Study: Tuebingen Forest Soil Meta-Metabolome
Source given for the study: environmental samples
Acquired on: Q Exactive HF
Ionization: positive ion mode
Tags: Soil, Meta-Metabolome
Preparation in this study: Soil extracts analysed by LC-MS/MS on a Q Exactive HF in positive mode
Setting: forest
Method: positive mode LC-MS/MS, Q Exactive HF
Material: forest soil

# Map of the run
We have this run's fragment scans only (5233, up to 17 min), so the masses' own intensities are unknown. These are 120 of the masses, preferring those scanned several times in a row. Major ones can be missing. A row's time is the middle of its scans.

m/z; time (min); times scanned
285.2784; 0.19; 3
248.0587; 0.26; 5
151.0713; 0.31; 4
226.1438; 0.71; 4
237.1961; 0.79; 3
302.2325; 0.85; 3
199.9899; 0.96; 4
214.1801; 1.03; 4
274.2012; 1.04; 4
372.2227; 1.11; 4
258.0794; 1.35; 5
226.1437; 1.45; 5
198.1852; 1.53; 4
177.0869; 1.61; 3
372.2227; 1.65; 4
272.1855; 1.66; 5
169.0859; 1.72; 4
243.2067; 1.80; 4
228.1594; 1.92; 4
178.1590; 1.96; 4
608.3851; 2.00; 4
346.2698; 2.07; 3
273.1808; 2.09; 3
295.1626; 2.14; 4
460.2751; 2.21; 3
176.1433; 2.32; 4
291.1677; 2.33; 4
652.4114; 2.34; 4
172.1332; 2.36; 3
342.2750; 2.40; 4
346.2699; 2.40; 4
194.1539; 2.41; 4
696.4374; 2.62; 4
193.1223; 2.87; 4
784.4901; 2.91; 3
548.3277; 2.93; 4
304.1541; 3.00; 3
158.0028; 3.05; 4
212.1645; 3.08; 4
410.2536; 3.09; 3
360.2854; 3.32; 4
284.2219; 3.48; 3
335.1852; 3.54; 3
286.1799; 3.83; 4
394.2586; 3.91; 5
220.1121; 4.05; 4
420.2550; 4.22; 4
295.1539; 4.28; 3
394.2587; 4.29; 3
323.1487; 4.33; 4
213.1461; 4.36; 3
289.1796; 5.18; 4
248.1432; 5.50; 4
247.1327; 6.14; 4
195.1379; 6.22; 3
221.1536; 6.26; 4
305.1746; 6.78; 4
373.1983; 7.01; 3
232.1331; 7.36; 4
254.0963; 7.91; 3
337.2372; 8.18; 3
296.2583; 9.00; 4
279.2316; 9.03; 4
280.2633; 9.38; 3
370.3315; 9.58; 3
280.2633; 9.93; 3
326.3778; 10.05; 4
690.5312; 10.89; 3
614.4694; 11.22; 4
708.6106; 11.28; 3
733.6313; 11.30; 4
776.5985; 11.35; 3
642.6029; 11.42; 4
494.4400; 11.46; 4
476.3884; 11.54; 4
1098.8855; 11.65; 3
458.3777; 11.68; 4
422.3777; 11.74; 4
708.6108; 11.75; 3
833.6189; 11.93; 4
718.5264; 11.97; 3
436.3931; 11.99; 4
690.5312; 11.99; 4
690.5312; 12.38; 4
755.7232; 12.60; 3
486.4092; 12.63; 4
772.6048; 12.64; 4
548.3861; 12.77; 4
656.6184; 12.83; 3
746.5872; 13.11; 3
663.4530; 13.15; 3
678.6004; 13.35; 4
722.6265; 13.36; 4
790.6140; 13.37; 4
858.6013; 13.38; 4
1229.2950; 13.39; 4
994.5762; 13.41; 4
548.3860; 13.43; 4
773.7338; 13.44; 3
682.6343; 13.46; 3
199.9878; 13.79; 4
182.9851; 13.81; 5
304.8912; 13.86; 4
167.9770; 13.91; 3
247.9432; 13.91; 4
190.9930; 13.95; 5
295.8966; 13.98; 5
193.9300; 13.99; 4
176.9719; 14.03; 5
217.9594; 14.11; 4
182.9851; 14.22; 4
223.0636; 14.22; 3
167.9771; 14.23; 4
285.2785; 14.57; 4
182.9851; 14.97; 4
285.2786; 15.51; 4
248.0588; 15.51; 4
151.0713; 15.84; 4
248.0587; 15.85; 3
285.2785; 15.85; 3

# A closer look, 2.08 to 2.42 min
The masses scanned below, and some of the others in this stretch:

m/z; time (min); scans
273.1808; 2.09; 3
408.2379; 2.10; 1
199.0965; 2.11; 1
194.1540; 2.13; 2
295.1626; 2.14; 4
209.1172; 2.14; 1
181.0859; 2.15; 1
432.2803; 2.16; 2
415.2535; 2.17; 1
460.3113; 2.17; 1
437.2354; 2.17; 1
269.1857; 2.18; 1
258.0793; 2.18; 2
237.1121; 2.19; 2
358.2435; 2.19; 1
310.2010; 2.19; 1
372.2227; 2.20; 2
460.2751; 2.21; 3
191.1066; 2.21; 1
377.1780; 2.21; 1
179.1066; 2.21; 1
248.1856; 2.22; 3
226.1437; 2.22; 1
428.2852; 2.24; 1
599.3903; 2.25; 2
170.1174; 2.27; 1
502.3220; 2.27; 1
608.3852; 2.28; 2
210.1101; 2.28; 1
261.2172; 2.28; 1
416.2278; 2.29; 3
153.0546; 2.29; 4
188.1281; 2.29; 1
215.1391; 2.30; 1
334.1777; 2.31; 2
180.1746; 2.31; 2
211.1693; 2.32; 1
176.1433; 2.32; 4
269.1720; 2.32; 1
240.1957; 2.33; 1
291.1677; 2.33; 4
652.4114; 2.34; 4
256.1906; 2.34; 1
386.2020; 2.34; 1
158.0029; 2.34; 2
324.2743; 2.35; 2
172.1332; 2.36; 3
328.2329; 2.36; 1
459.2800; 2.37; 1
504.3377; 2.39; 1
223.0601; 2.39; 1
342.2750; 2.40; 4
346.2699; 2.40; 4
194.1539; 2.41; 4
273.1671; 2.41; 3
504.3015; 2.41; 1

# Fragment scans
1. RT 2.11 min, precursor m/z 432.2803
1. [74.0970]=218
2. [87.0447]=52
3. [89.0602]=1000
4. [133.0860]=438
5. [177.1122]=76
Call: Composition C18H42NO10+; not identified further. Estimated probability 1.00. Likely class: Organooxygen compounds.
Peak formulas, by exact mass:
- 177.1122 C8H17O4+
- 89.0602 C4H9O2+
- 87.0447 C4H7O2+

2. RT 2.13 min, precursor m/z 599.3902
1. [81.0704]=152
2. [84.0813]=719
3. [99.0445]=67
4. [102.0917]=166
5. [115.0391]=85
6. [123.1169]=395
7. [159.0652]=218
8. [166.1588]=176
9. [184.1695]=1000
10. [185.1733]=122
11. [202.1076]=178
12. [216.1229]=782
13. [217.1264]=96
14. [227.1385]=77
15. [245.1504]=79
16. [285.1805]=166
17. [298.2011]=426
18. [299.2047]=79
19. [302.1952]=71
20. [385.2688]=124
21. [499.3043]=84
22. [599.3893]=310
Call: Tentative composition C31H55N2O9+. Estimated probability 0.67.
Peak formulas, by exact mass:
- 599.3893 precursor
- 298.2011 C16H28NO4+
- 285.1805 C14H25N2O4+
- 245.1504 C11H21N2O4+
- 227.1385 C11H19N2O3+
- 216.1229 C10H18NO4+
- 202.1076 C9H16NO4+
- 184.1695 C11H22NO+
- 166.1588 C11H20N+
- 159.0652 C7H11O4+
- 123.1169 C9H15+
- 115.0391 C5H7O3+
- 102.0917 C5H12NO+
- 99.0445 C5H7O2+
- 84.0813 C5H10N+
- 81.0704 C6H9+

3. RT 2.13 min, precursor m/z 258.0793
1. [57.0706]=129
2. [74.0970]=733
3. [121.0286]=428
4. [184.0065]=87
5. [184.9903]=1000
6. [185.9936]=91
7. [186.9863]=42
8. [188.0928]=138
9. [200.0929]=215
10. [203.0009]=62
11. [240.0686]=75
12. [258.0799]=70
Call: C11H16NO4S+; most likely C11H15NO4S as [M+H]+. No structure assigned. Estimated probability 0.95. Likely class: Benzene and substituted derivatives.
Peak formulas, by exact mass:
- 258.0799 precursor
- 240.0686 C11H14NO3S+
- 200.0929 C9H14NO4+
- 188.0928 C8H14NO4+
- 184.9903 C7H5O4S+
- 184.0065 C7H6NO3S+
- 121.0286 C7H5O2+
- 74.0970 C4H12N+
- 57.0706 C4H9+
Possible structures for C11H15NO4S [M+H]+ (probability):
- 2-(butylcarbamoyl)benzenesulfonic acid, CCCCNC(=O)c1ccccc1S(=O)(=O)O 10%
- none of these 90%

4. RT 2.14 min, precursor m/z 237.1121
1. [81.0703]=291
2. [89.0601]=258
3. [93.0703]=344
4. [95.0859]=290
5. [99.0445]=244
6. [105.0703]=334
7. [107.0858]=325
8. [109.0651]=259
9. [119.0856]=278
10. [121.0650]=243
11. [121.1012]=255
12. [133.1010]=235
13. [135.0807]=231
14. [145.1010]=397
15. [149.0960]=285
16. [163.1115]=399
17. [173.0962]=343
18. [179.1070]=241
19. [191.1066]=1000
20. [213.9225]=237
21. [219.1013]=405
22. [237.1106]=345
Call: C13H17O4+; most likely C13H16O4 as [M+H]+. No structure assigned. Estimated probability 0.85.
Peak formulas, by exact mass:
- 237.1106 precursor
- 219.1013 C13H15O3+
- 191.1066 C12H15O2+
- 179.1070 C11H15O2+
- 173.0962 C12H13O+
- 163.1115 C11H15O+
- 149.0960 C10H13O+
- 135.0807 C9H11O+
- 121.0650 C8H9O+
- 119.0856 C9H11+
- 109.0651 C7H9O+
- 107.0858 C8H11+
- 105.0703 C8H9+
- 99.0445 C5H7O2+
- 95.0859 C7H11+
- 93.0703 C7H9+
- 89.0601 C4H9O2+
- 81.0703 C6H9+

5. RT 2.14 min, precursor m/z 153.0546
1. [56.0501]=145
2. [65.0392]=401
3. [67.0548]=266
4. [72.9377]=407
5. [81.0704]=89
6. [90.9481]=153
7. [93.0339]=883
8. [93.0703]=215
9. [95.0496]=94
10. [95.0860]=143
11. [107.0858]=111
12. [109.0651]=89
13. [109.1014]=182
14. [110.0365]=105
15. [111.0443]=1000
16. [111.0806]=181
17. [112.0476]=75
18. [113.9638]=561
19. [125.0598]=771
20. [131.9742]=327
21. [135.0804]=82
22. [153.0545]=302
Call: Composition C8H9O3+; not identified further. Estimated probability 1.00.
Peak formulas, by exact mass:
- 153.0545 precursor
- 125.0598 C7H9O2+
- 111.0443 C6H7O2+
- 110.0365 C6H6O2+•
- 109.0651 C7H9O+
- 95.0496 C6H7O+
- 93.0339 C6H5O+
- 81.0704 C6H9+
- 67.0548 C5H7+
- 65.0392 C5H5+

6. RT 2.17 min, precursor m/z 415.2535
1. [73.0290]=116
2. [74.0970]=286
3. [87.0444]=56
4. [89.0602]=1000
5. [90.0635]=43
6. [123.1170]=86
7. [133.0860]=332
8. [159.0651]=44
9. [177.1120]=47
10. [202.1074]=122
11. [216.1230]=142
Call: Tentatively Nonaethylene glycol, OCCOCCOCCOCCOCCOCCOCCOCCOCCO or a related isomer (C18H38O10, [M+H]+). This ion alone may not settle the call. Estimated probability 0.52.
Peak formulas, by exact mass:
- 177.1120 C8H17O4+
- 159.0651 C7H11O4+
- 123.1170 C9H15+
- 89.0602 C4H9O2+
- 87.0444 C4H7O2+
- 73.0290 C3H5O2+

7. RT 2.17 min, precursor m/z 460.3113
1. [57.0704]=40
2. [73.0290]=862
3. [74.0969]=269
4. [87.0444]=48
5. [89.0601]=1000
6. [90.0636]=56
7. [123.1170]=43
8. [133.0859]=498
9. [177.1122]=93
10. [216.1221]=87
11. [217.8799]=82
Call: Tentative composition C20H46NO10+. Estimated probability 0.57.
Peak formulas, by exact mass:
- 177.1122 C8H17O4+
- 123.1170 C9H15+
- 89.0601 C4H9O2+
- 87.0444 C4H7O2+
- 73.0290 C3H5O2+
- 57.0704 C4H9+

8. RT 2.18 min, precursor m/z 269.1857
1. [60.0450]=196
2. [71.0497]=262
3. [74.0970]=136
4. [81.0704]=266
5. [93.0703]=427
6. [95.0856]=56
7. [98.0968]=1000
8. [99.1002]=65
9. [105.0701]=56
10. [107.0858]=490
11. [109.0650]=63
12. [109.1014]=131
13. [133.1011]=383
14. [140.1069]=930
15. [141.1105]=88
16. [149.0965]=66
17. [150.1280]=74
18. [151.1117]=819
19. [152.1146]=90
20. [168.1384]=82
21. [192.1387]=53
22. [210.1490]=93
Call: Composition C14H25N2O3+; not identified further. This ion alone may not settle the call. Estimated probability 0.97.
Peak formulas, by exact mass:
- 210.1490 C12H20NO2+
- 192.1387 C12H18NO+
- 168.1384 C10H18NO+
- 151.1117 C10H15O+
- 150.1280 C10H16N+
- 149.0965 C10H13O+
- 140.1069 C8H14NO+
- 109.1014 C8H13+
- 109.0650 C7H9O+
- 107.0858 C8H11+
- 105.0701 C8H9+
- 98.0968 C6H12N+
- 95.0856 C7H11+
- 93.0703 C7H9+
- 81.0704 C6H9+
- 74.0970 C4H12N+
- 71.0497 C4H7O+
- 60.0450 C2H6NO+

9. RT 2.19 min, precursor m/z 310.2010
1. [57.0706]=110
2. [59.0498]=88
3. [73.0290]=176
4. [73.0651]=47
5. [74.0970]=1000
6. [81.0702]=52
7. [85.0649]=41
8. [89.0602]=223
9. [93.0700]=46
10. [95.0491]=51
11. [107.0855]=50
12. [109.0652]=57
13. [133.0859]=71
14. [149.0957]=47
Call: Composition C17H28NO4+; not identified further. Estimated probability 1.00.
Peak formulas, by exact mass:
- 149.0957 C10H13O+
- 109.0652 C7H9O+
- 107.0855 C8H11+
- 95.0491 C6H7O+
- 93.0700 C7H9+
- 85.0649 C5H9O+
- 81.0702 C6H9+
- 73.0651 C4H9O+
- 73.0290 C3H5O2+
- 59.0498 C3H7O+
- 57.0706 C4H9+

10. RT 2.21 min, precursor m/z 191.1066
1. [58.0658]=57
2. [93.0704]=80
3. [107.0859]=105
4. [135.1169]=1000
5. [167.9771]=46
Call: Composition C12H15O2+; not identified further. Estimated probability 1.00.
Peak formulas, by exact mass:
- 135.1169 C10H15+
- 107.0859 C8H11+
- 93.0704 C7H9+

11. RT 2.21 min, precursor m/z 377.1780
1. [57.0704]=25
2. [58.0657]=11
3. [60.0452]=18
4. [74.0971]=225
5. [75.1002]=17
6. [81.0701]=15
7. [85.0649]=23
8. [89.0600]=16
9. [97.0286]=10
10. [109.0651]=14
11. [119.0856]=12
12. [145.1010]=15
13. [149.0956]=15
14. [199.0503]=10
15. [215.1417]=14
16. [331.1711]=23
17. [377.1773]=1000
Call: Tentative composition C15H30NaO9+. This ion alone may not settle the call.

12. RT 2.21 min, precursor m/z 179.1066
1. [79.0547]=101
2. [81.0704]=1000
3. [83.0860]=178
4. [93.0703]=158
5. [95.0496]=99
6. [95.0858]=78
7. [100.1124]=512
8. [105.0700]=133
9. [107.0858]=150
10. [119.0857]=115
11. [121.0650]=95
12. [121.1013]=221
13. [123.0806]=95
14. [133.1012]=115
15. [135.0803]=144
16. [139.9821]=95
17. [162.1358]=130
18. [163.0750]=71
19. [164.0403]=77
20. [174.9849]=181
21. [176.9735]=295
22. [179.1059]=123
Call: Composition C11H15O2+; not identified further. Estimated probability 1.00.
Peak formulas, by exact mass:
- 179.1059 precursor
- 163.0750 C10H11O2+
- 135.0803 C9H11O+
- 123.0806 C8H11O+
- 121.0650 C8H9O+
- 119.0857 C9H11+
- 107.0858 C8H11+
- 105.0700 C8H9+
- 95.0858 C7H11+
- 95.0496 C6H7O+
- 93.0703 C7H9+
- 83.0860 C6H11+
- 81.0704 C6H9+
- 79.0547 C6H7+

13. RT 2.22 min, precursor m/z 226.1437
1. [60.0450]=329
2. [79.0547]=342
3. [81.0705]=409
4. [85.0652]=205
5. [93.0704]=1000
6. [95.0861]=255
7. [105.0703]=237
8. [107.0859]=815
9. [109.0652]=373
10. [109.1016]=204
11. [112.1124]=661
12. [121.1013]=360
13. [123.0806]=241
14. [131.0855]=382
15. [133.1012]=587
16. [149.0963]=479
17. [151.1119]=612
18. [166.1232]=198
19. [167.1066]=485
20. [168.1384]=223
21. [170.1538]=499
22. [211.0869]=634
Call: Composition C12H20NO3+; not identified further. Estimated probability 0.94.
Peak formulas, by exact mass:
- 170.1538 C10H20NO+
- 168.1384 C10H18NO+
- 167.1066 C10H15O2+
- 166.1232 C10H16NO+
- 151.1119 C10H15O+
- 149.0963 C10H13O+
- 123.0806 C8H11O+
- 109.1016 C8H13+
- 109.0652 C7H9O+
- 107.0859 C8H11+
- 105.0703 C8H9+
- 95.0861 C7H11+
- 93.0704 C7H9+
- 85.0652 C5H9O+
- 81.0705 C6H9+
- 79.0547 C6H7+

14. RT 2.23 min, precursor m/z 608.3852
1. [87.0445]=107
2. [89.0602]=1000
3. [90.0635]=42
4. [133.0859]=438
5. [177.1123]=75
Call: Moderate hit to HO-PEG13-OH, OCCOCCOCCOCCOCCOCCOCCOCCOCCOCCOCCOCCOCCO; C26H54O14 as [M+NH4]+. The formula is firmer than the structure.
Peak formulas, by exact mass:
- 177.1123 C8H17O4+
- 89.0602 C4H9O2+
- 87.0445 C4H7O2+

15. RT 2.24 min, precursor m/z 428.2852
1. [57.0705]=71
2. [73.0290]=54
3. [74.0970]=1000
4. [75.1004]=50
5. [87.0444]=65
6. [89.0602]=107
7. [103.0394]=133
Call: Composition C19H42NO9+; not identified further. Estimated probability 0.97.
Peak formulas, by exact mass:
- 103.0394 C4H7O3+
- 89.0602 C4H9O2+
- 87.0444 C4H7O2+
- 73.0290 C3H5O2+
- 57.0705 C4H9+

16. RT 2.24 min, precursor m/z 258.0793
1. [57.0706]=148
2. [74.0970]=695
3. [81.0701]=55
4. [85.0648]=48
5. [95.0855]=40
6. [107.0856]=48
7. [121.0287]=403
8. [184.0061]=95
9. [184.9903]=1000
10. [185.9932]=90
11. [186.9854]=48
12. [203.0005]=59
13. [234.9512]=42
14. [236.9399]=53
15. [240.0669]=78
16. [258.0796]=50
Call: C11H16NO4S+; most likely C11H15NO4S as [M+H]+. No structure assigned. Estimated probability 0.94. Likely class: Benzene and substituted derivatives.
Peak formulas, by exact mass:
- 258.0796 precursor
- 184.9903 C7H5O4S+
- 184.0061 C7H6NO3S+
- 121.0287 C7H5O2+
- 107.0856 C8H11+
- 95.0855 C7H11+
- 85.0648 C5H9O+
- 81.0701 C6H9+
- 74.0970 C4H12N+
- 57.0706 C4H9+
Possible structures for C11H15NO4S [M+H]+ (probability):
- 2-(butylcarbamoyl)benzenesulfonic acid, CCCCNC(=O)c1ccccc1S(=O)(=O)O 10%
- none of these 90%

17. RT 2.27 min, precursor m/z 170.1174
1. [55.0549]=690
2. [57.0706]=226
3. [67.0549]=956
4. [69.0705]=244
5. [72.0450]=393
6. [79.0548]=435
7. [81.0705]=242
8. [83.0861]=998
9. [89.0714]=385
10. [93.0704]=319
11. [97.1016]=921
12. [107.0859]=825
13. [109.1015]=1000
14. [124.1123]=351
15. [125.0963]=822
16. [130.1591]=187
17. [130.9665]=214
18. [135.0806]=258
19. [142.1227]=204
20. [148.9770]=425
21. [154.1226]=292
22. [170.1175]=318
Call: Composition C9H16NO2+; not identified further. This scan alone may not settle the call. Estimated probability 0.98.
Peak formulas, by exact mass:
- 170.1175 precursor
- 142.1227 C8H16NO+
- 135.0806 C9H11O+
- 125.0963 C8H13O+
- 124.1123 C8H14N+
- 109.1015 C8H13+
- 107.0859 C8H11+
- 97.1016 C7H13+
- 93.0704 C7H9+
- 83.0861 C6H11+
- 81.0705 C6H9+
- 79.0548 C6H7+
- 72.0450 C3H6NO+
- 69.0705 C5H9+
- 67.0549 C5H7+
- 57.0706 C4H9+
- 55.0549 C4H7+

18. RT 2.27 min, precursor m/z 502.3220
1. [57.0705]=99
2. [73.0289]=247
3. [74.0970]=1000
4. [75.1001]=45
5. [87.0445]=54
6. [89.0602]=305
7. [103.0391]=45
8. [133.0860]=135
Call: Tentative composition C22H48NO11+. This spectrum alone may not be enough to confirm it. Estimated probability 0.58.
Peak formulas, by exact mass:
- 103.0391 C4H7O3+
- 89.0602 C4H9O2+
- 87.0445 C4H7O2+
- 73.0289 C3H5O2+
- 57.0705 C4H9+

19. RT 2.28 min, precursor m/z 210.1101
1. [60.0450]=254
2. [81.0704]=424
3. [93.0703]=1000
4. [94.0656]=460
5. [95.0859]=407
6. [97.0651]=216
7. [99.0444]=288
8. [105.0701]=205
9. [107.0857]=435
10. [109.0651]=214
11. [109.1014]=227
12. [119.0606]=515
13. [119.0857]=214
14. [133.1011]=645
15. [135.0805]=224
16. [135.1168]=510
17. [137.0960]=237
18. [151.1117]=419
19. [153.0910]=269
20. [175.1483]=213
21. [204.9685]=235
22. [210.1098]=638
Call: C9H17NNaO3+; most likely C9H17NO3 as [M+Na]+. No structure assigned. This ion alone may not settle the call. Estimated probability 0.76.
Peak formulas, by exact mass:
- 210.1098 precursor
- 153.0910 C9H13O2+
- 137.0960 C9H13O+
- 135.0805 C9H11O+
- 119.0857 C9H11+
- 109.1014 C8H13+
- 109.0651 C7H9O+
- 107.0857 C8H11+
- 105.0701 C8H9+
- 99.0444 C5H7O2+
- 97.0651 C6H9O+
- 95.0859 C7H11+
- 94.0656 C6H8N+
- 93.0703 C7H9+
- 81.0704 C6H9+
- 60.0450 C2H6NO+

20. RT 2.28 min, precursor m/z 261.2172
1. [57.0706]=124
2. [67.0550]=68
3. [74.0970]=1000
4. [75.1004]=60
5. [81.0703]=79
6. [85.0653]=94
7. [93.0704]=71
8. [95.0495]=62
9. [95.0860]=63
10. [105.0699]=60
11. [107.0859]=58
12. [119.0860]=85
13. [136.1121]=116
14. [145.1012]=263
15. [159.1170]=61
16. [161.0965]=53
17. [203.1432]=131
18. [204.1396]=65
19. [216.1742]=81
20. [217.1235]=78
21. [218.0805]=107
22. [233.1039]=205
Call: Tentative composition C13H29N2O3+. This spectrum alone may not be enough to confirm it. Estimated probability 0.63.
Peak formulas, by exact mass:
- 136.1121 C9H14N+
- 119.0860 C9H11+
- 107.0859 C8H11+
- 105.0699 C8H9+
- 95.0860 C7H11+
- 95.0495 C6H7O+
- 93.0704 C7H9+
- 85.0653 C5H9O+
- 81.0703 C6H9+
- 74.0970 C4H12N+
- 67.0550 C5H7+
- 57.0706 C4H9+

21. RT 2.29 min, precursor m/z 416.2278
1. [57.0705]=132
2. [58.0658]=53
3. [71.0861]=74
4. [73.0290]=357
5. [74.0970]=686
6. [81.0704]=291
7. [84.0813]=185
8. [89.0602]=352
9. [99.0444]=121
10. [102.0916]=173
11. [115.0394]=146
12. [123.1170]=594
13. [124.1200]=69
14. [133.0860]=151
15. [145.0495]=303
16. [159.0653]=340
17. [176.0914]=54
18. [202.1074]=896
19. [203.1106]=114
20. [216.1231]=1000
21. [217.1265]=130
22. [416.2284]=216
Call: C20H34NO8+; most likely C20H33NO8 as [M+H]+. No structure assigned. Estimated probability 0.93.
Peak formulas, by exact mass:
- 416.2284 precursor
- 216.1231 C10H18NO4+
- 202.1074 C9H16NO4+
- 176.0914 C7H14NO4+
- 159.0653 C7H11O4+
- 145.0495 C6H9O4+
- 123.1170 C9H15+
- 115.0394 C5H7O3+
- 102.0916 C5H12NO+
- 99.0444 C5H7O2+
- 89.0602 C4H9O2+
- 84.0813 C5H10N+
- 81.0704 C6H9+
- 74.0970 C4H12N+
- 73.0290 C3H5O2+
- 71.0861 C5H11+
- 58.0658 C3H8N+
- 57.0705 C4H9+

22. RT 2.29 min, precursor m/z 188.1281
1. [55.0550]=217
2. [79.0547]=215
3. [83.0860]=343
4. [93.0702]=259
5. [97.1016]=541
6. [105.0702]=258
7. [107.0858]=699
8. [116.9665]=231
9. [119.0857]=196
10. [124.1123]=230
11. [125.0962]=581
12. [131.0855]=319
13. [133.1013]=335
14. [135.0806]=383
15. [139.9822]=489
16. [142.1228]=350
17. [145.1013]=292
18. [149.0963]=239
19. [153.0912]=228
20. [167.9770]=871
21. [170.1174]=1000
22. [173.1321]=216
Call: Appears at about the same time as scan 19, and the two masses fit one molecule, C9H17NO3, as [M+Na]+ there and [M+H]+ here. So this ion is probably C9H18NO3+.
Peak formulas, by exact mass:
- 170.1174 C9H16NO2+
- 153.0912 C9H13O2+
- 142.1228 C8H16NO+
- 135.0806 C9H11O+
- 125.0962 C8H13O+
- 124.1123 C8H14N+
- 107.0858 C8H11+
- 105.0702 C8H9+
- 97.1016 C7H13+
- 93.0702 C7H9+
- 83.0860 C6H11+
- 79.0547 C6H7+
- 55.0550 C4H7+
Possible structures for C9H17NO3 [M+H]+ (probability):
- 8-amino-7-oxononanoic acid, CC(N)C(=O)CCCCCC(=O)O 20%
- 9-amino-9-oxononanoic acid, NC(=O)CCCCCCCC(=O)O 12%
- 9-amino-8-oxononanoic acid, NCC(=O)CCCCCCC(=O)O 4%
- none of these 64%

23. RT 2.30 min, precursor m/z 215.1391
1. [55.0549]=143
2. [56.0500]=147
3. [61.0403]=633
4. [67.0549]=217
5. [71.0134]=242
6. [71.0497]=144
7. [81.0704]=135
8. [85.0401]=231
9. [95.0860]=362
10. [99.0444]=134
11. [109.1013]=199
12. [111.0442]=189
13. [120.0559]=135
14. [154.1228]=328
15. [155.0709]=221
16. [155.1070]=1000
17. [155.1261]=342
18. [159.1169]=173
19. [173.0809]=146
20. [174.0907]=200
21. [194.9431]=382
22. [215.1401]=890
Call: [M+H]+ of C10H18N2O3; best candidate, uncertain: Dethiobiotin, CC1NC(=O)NC1CCCCCC(=O)O. Estimated probability 0.55.
Peak formulas, by exact mass:
- 215.1401 precursor
- 155.1070 C9H15O2+
- 155.0709 C8H11O3+
- 154.1228 C9H16NO+
- 111.0442 C6H7O2+
- 109.1013 C8H13+
- 99.0444 C5H7O2+
- 95.0860 C7H11+
- 85.0401 C3H5N2O+
- 81.0704 C6H9+
- 71.0497 C4H7O+
- 71.0134 C3H3O2+
- 67.0549 C5H7+
- 56.0500 C3H6N+
- 55.0549 C4H7+
Possible structures for C10H18N2O3 [M+H]+ (probability):
- Dethiobiotin, CC1NC(=O)NC1CCCCCC(=O)O 55%
- none of these 45%

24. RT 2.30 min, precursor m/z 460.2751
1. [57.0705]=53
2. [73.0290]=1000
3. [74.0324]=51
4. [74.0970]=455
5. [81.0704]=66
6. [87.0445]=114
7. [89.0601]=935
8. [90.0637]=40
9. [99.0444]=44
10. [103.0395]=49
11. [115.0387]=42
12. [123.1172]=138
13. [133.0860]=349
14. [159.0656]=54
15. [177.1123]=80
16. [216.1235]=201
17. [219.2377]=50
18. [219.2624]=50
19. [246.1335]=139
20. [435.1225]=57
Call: Tentative composition C19H42NO11+. This spectrum alone may not be enough to confirm it. Estimated probability 0.73.
Peak formulas, by exact mass:
- 246.1335 C11H20NO5+
- 216.1235 C10H18NO4+
- 177.1123 C8H17O4+
- 159.0656 C7H11O4+
- 123.1172 C9H15+
- 115.0387 C5H7O3+
- 103.0395 C4H7O3+
- 99.0444 C5H7O2+
- 89.0601 C4H9O2+
- 87.0445 C4H7O2+
- 81.0704 C6H9+
- 73.0290 C3H5O2+
- 57.0705 C4H9+

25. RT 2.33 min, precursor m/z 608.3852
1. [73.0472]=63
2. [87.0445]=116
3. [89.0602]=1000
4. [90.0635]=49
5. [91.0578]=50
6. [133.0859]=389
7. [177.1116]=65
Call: C26H54O14, [M+NH4]+: HO-PEG13-OH or an isomer (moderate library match). OCCOCCOCCOCCOCCOCCOCCOCCOCCOCCOCCOCCOCCO.
Peak formulas, by exact mass:
- 177.1116 C8H17O4+
- 89.0602 C4H9O2+
- 87.0445 C4H7O2+

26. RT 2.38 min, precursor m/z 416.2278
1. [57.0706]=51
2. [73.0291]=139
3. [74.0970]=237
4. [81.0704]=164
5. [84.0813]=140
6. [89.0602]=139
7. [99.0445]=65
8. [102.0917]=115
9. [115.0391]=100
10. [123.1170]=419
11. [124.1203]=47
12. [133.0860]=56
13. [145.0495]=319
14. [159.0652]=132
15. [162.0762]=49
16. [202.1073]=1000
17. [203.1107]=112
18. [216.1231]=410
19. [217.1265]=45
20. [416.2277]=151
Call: C20H34NO8+; most likely C20H33NO8 as [M+H]+. No structure assigned. Estimated probability 0.94.
Peak formulas, by exact mass:
- 416.2277 precursor
- 216.1231 C10H18NO4+
- 202.1073 C9H16NO4+
- 162.0762 C6H12NO4+
- 159.0652 C7H11O4+
- 145.0495 C6H9O4+
- 123.1170 C9H15+
- 115.0391 C5H7O3+
- 102.0917 C5H12NO+
- 99.0445 C5H7O2+
- 89.0602 C4H9O2+
- 84.0813 C5H10N+
- 81.0704 C6H9+
- 74.0970 C4H12N+
- 73.0291 C3H5O2+
- 57.0706 C4H9+

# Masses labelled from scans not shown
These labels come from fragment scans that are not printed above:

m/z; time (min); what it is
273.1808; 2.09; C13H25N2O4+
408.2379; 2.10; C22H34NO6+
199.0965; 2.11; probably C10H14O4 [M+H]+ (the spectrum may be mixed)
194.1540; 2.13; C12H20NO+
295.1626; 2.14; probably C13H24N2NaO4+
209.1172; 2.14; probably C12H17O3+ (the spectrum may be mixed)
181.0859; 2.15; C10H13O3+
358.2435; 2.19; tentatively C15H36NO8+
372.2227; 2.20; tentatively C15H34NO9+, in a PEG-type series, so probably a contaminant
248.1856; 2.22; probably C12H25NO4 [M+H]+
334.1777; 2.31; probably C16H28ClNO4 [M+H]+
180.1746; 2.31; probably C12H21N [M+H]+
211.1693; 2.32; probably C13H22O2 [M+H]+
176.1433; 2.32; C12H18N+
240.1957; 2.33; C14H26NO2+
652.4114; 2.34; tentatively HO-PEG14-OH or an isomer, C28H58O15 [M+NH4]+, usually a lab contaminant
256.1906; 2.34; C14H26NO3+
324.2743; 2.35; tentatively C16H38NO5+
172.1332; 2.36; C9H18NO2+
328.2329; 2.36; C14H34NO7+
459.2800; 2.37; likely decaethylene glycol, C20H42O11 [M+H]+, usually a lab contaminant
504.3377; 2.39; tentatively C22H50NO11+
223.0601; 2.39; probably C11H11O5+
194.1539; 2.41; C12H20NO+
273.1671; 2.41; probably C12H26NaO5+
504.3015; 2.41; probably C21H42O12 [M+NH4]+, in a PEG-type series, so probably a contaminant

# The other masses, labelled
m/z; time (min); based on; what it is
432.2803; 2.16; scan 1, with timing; probably [M+NH4]+ of the molecule that gives 415.2535 (tentatively Nonaethylene glycol or an isomer), usually a lab contaminant
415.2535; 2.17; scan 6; tentatively Nonaethylene glycol or an isomer, C18H38O10 [M+H]+, usually a lab contaminant
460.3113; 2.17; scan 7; tentatively C20H46NO10+
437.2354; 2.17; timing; probably [M+Na]+ of the molecule that gives 415.2535 (tentatively Nonaethylene glycol or an isomer), usually a lab contaminant
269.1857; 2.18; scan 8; probably C14H25N2O3+
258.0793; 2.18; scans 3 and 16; probably C11H15NO4S [M+H]+
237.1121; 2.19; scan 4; probably C13H16O4 [M+H]+
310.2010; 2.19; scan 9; C17H28NO4+
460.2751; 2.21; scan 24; tentatively C19H42NO11+, in a PEG-type series, so probably a contaminant
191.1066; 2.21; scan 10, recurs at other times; C12H15O2+ (perhaps background, or a peak's tail)
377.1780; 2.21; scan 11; tentatively C15H30NaO9+
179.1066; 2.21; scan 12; C11H15O2+
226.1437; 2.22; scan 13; C12H20NO3+
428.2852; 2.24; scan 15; C19H42NO9+
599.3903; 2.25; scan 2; tentatively C31H55N2O9+
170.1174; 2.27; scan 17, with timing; probably [M+H-H2O]+ of the molecule that gives 188.1281 (C9H17NO3)
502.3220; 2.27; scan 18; tentatively C22H48NO11+, in a PEG-type series, so probably a contaminant
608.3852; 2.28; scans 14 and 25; tentatively HO-PEG13-OH or an isomer, C26H54O14 [M+NH4]+, usually a lab contaminant
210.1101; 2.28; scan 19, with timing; probably [M+Na]+ of the molecule that gives 188.1281 (C9H17NO3)
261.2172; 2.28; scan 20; tentatively C13H29N2O3+
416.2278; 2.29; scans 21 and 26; probably C20H33NO8 [M+H]+
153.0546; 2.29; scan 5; C8H9O3+
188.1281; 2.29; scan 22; probably C9H17NO3 [M+H]+
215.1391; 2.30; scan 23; tentatively Dethiobiotin, C10H18N2O3 [M+H]+
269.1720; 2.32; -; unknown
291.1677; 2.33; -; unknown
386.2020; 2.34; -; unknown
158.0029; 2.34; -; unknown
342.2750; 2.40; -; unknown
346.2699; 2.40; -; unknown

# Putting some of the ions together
- At 2.17 min, 3 masses probably come from one molecule, tentatively Nonaethylene glycol or an isomer (C18H38O10), usually a lab contaminant: 415.2535 [M+H]+, 437.2354 [M+Na]+ and 432.2803 [M+NH4]+.
- At 2.29 min, 3 masses probably come from one molecule, C9H17NO3: 188.1281 [M+H]+, 210.1101 [M+Na]+ and 170.1174 [M+H-H2O]+.